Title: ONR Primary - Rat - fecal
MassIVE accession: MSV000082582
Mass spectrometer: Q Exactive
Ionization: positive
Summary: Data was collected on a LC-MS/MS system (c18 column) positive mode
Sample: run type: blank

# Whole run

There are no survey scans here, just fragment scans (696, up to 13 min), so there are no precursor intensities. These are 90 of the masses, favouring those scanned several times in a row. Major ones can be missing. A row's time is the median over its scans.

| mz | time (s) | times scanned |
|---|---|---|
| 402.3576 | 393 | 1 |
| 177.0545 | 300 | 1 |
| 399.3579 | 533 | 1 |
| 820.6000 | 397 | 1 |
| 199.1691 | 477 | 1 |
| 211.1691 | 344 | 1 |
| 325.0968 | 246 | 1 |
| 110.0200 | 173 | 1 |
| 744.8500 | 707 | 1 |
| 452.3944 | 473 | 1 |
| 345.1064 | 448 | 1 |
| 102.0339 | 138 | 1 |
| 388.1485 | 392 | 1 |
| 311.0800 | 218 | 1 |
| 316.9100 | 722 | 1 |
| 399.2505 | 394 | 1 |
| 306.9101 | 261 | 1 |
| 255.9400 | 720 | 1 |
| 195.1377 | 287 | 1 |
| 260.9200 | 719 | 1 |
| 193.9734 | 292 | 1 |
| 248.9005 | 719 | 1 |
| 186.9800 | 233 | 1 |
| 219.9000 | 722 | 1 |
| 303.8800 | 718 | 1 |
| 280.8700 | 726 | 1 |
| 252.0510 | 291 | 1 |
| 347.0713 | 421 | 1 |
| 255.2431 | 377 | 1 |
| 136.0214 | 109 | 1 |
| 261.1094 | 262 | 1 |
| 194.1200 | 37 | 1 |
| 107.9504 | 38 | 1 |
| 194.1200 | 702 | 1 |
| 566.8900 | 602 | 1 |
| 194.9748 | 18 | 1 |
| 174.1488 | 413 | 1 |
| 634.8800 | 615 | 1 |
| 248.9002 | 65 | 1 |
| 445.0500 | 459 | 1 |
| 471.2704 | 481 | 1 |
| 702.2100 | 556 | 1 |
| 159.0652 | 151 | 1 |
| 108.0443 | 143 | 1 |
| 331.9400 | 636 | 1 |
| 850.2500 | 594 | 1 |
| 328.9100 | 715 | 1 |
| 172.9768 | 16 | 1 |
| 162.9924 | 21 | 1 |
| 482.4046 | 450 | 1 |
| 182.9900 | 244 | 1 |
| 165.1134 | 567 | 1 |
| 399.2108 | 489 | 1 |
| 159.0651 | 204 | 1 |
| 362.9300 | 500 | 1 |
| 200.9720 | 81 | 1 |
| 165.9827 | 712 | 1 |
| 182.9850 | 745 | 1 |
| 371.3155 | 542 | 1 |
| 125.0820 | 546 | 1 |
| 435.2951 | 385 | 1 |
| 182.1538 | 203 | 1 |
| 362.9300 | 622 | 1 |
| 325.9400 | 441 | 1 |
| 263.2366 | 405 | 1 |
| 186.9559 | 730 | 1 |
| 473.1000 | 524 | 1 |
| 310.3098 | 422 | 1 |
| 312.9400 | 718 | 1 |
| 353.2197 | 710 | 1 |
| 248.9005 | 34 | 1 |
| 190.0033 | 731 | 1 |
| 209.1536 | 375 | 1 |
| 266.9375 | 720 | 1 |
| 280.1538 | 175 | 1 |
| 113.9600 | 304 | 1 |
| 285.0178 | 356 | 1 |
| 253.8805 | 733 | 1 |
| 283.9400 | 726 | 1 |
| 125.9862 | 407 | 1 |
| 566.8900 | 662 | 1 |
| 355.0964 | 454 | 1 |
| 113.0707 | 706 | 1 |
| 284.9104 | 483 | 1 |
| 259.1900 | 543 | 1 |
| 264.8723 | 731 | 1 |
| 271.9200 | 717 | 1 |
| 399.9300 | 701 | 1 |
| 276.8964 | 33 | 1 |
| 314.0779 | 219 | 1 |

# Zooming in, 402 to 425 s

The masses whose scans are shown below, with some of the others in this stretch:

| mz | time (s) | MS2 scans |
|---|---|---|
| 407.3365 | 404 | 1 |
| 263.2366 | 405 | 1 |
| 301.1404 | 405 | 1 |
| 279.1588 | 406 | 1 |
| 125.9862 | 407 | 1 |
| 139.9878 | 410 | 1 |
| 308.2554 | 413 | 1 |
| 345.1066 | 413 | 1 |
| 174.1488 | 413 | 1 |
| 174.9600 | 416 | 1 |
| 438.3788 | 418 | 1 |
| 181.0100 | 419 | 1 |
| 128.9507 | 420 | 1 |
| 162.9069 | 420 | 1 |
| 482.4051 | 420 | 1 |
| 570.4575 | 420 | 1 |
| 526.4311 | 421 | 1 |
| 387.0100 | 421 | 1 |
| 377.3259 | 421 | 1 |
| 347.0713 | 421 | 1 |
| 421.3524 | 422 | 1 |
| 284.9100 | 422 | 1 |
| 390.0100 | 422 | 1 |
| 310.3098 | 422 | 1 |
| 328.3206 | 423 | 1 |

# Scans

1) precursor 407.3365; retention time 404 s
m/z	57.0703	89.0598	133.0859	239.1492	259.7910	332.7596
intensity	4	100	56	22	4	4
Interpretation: Likely Laureth-5, CCCCCCCCCCCCOCCOCCOCCOCCOCCO or a close isomer (C22H46O6, [M+H]+). (p = 0.74). Class: Organooxygen compounds.
Peak assignments:
57.0703 = C4H9+
239.1492 = C10H23O6+

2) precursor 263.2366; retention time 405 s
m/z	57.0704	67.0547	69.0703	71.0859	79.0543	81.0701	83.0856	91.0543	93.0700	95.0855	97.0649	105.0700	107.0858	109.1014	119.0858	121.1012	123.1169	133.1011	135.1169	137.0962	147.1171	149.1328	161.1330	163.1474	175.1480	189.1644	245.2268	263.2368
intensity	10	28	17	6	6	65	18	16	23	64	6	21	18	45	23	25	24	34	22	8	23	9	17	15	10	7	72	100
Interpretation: The ion is C18H31O+. (p = 1.00). Class: Fatty Acyls.
Peak assignments:
57.0704 = C4H9+
67.0547 = C5H7+
69.0703 = C5H9+
71.0859 = C5H11+
79.0543 = C6H7+
81.0701 = C6H9+
83.0856 = C6H11+
91.0543 = C7H7+
93.0700 = C7H9+
95.0855 = C7H11+
97.0649 = C6H9O+
105.0700 = C8H9+
107.0858 = C8H11+
109.1014 = C8H13+
119.0858 = C9H11+
121.1012 = C9H13+
123.1169 = C9H15+
133.1011 = C10H13+
135.1169 = C10H15+
137.0962 = C9H13O+
147.1171 = C11H15+
149.1328 = C11H17+
161.1330 = C12H17+
163.1474 = C12H19+
175.1480 = C13H19+ (loss of C5H12O)
189.1644 = C14H21+ (loss of C4H10O)
245.2268 = C18H29+ (loss of H2O)
263.2368 = C18H31O+ (precursor)

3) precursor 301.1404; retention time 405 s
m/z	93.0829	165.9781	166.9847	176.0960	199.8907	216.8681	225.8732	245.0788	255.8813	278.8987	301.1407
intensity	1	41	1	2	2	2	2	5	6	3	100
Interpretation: Best ion formula, uncertain: C16H22NaO4+.

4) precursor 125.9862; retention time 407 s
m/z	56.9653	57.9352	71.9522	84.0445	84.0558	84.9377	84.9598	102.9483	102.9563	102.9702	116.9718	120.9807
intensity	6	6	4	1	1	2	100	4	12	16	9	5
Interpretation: Reads as inorganic or metal-containing ion. (p = 0.80)

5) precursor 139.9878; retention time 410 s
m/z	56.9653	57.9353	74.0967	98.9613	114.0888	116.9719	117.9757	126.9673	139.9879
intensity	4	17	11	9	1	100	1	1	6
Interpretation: Reads as inorganic or metal-containing ion. This scan alone may not settle the call. (p = 0.78)

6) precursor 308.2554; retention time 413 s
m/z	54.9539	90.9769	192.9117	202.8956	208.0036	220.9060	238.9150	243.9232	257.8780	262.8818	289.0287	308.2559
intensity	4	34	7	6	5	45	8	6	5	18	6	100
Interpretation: The ion is C17H35NNaO2+. This ion alone may not settle the call.

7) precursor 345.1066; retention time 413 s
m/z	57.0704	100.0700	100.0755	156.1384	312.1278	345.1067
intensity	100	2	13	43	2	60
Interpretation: Unknown.

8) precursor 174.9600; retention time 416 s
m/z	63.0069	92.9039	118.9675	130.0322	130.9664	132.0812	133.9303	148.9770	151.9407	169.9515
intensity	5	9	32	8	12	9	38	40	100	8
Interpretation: Reads as inorganic or metal-containing ion. (p = 0.80)

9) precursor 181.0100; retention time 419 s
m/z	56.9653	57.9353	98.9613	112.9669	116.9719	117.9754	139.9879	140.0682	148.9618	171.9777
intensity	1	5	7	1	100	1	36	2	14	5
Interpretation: Reads as inorganic or metal-containing ion. (p = 0.80)

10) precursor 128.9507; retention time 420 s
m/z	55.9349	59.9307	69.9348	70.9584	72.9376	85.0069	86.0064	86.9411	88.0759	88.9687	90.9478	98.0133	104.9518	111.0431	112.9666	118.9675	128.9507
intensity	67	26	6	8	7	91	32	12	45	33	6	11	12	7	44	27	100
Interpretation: Reads as inorganic or metal-containing ion. This scan alone may not settle the call. (p = 0.78)

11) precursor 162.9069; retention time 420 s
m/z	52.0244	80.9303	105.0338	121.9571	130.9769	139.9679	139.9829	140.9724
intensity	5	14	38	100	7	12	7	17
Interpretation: Reads as inorganic or metal-containing ion. (p = 0.80)

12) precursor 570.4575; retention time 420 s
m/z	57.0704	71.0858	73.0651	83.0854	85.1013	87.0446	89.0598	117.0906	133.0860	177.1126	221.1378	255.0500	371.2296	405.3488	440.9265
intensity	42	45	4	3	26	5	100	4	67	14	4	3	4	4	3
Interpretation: Tentatively CCCCCCCCCCCCCOCCOCCOCCOCCOCCOCCOCCOCCO or a related isomer (C29H60O9, [M+NH4]+). (p = 0.55). Class: Organooxygen compounds.
Peak assignments:
57.0704 = C4H9+
71.0858 = C5H11+
85.1013 = C6H13+
87.0446 = C4H7O2+
89.0598 = C4H9O2+
133.0860 = C6H13O3+
177.1126 = C8H17O4+

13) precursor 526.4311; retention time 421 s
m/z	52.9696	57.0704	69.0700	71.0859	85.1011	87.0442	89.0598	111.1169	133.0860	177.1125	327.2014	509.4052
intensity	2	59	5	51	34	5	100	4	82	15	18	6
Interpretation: Likely CCCCCCCCCCCCCOCCOCCOCCOCCOCCOCCOCCO or a close isomer (C27H56O8, [M+NH4]+). (p = 0.70). Class: Organooxygen compounds.
Peak assignments:
57.0704 = C4H9+
69.0700 = C5H9+
71.0859 = C5H11+
85.1011 = C6H13+
87.0442 = C4H7O2+
327.2014 = C14H31O8+
509.4052 = C27H57O8+ (loss of NH3)

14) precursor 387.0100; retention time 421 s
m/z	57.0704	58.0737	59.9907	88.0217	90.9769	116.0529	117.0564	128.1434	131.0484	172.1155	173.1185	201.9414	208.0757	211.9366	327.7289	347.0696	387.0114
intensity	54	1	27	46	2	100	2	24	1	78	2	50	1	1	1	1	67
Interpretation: Not annotated.

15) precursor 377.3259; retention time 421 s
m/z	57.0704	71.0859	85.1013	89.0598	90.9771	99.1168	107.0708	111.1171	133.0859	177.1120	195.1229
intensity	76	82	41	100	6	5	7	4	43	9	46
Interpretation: Tentatively 2-[2-[2-(2-tridecoxyethoxy)ethoxy]ethoxy]ethanol, CCCCCCCCCCCCCOCCOCCOCCOCCO or a related isomer (C21H44O5, [M+H]+). (p = 0.52). Class: Organooxygen compounds.
Chance of each structure for C21H44O5 [M+H]+:
2-[2-[2-(2-tridecoxyethoxy)ethoxy]ethoxy]ethanol, CCCCCCCCCCCCCOCCOCCOCCOCCO (35%)
none of these (65%)
Peak assignments:
57.0704 = C4H9+
71.0859 = C5H11+
85.1013 = C6H13+
99.1168 = C7H15+
107.0708 = C4H11O3+
111.1171 = C8H15+
195.1229 = C8H19O5+

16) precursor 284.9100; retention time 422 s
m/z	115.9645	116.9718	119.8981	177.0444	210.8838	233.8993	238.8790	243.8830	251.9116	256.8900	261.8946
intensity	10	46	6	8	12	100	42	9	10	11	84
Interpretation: Reads as inorganic or metal-containing ion. (p = 0.80)

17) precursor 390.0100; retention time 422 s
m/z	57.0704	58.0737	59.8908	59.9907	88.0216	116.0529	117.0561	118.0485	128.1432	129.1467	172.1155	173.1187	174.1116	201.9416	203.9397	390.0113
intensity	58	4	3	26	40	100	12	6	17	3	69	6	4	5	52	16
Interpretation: No confident match or formula.

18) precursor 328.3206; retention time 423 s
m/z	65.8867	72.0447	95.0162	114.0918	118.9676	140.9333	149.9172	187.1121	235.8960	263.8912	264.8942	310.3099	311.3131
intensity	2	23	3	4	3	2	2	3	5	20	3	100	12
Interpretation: Tentatively 12-hydroxy-N,N-dimethyloctadecanamide, CCCCCCC(O)CCCCCCCCCCC(=O)N(C)C or a related isomer (C20H41NO2, [M+H]+). (p = 0.51).
Chance of each structure for C20H41NO2 [M+H]+:
12-hydroxy-N,N-dimethyloctadecanamide, CCCCCCC(O)CCCCCCCCCCC(=O)N(C)C (42%)
none of these (58%)
Peak assignments:
72.0447 = C3H6NO+
310.3099 = C20H40NO+ (loss of H2O)

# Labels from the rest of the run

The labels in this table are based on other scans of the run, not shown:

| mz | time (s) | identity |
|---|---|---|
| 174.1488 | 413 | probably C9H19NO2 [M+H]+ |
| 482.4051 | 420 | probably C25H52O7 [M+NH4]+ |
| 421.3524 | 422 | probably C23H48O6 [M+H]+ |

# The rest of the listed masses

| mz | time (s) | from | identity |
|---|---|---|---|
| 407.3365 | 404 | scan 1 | likely Laureth-5 or an isomer, C22H46O6 [M+H]+, usually a lab contaminant |
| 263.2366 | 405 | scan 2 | C18H31O+ |
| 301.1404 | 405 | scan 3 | tentatively C16H22NaO4+ |
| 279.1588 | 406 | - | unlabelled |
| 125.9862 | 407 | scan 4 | probably an inorganic or metal-containing ion |
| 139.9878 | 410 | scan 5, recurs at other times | probably an inorganic or metal-containing ion (perhaps background, or a peak's tail) |
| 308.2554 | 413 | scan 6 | probably C17H35NNaO2+ |
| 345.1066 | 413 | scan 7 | unlabelled |
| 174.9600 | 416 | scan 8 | probably an inorganic or metal-containing ion |
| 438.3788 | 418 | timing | probably [M+NH4]+ of the molecule that gives 421.3524 (C23H48O6) |
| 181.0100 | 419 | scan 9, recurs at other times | probably an inorganic or metal-containing ion (perhaps background, or a peak's tail) |
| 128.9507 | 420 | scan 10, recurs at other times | probably an inorganic or metal-containing ion (perhaps background, or a peak's tail) |
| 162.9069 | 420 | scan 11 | probably an inorganic or metal-containing ion |
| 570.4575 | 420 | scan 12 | tentatively CCCCCCCCCCCCCOCCOCCOCCOCCOCCOCCOCCOCCO or an isomer, C29H60O9 [M+NH4]+, usually a lab contaminant |
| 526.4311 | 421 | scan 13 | likely CCCCCCCCCCCCCOCCOCCOCCOCCOCCOCCOCCO or an isomer, C27H56O8 [M+NH4]+, usually a lab contaminant |
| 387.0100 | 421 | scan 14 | unlabelled |
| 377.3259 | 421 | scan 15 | tentatively 2-[2-[2-(2-tridecoxyethoxy)ethoxy]ethoxy]ethanol or an isomer, C21H44O5 [M+H]+, usually a lab contaminant |
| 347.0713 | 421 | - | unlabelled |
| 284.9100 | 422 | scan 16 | probably an inorganic or metal-containing ion |
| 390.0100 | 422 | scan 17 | unlabelled |
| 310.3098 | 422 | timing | probably [M+H-H2O]+ of the molecule that gives 328.3206 (tentatively 12-hydroxy-N,N-dimethyloctadecanamide or an isomer) |
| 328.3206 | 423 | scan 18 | tentatively 12-hydroxy-N,N-dimethyloctadecanamide or an isomer, C20H41NO2 [M+H]+ |

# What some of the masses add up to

- At 422 s, 2 masses probably come from one molecule, C23H48O6: 421.3524 [M+H]+ and 438.3788 [M+NH4]+.
- At 423 s, 2 masses probably come from one molecule, tentatively 12-hydroxy-N,N-dimethyloctadecanamide or an isomer (C20H41NO2): 328.3206 [M+H]+ and 310.3098 [M+H-H2O]+.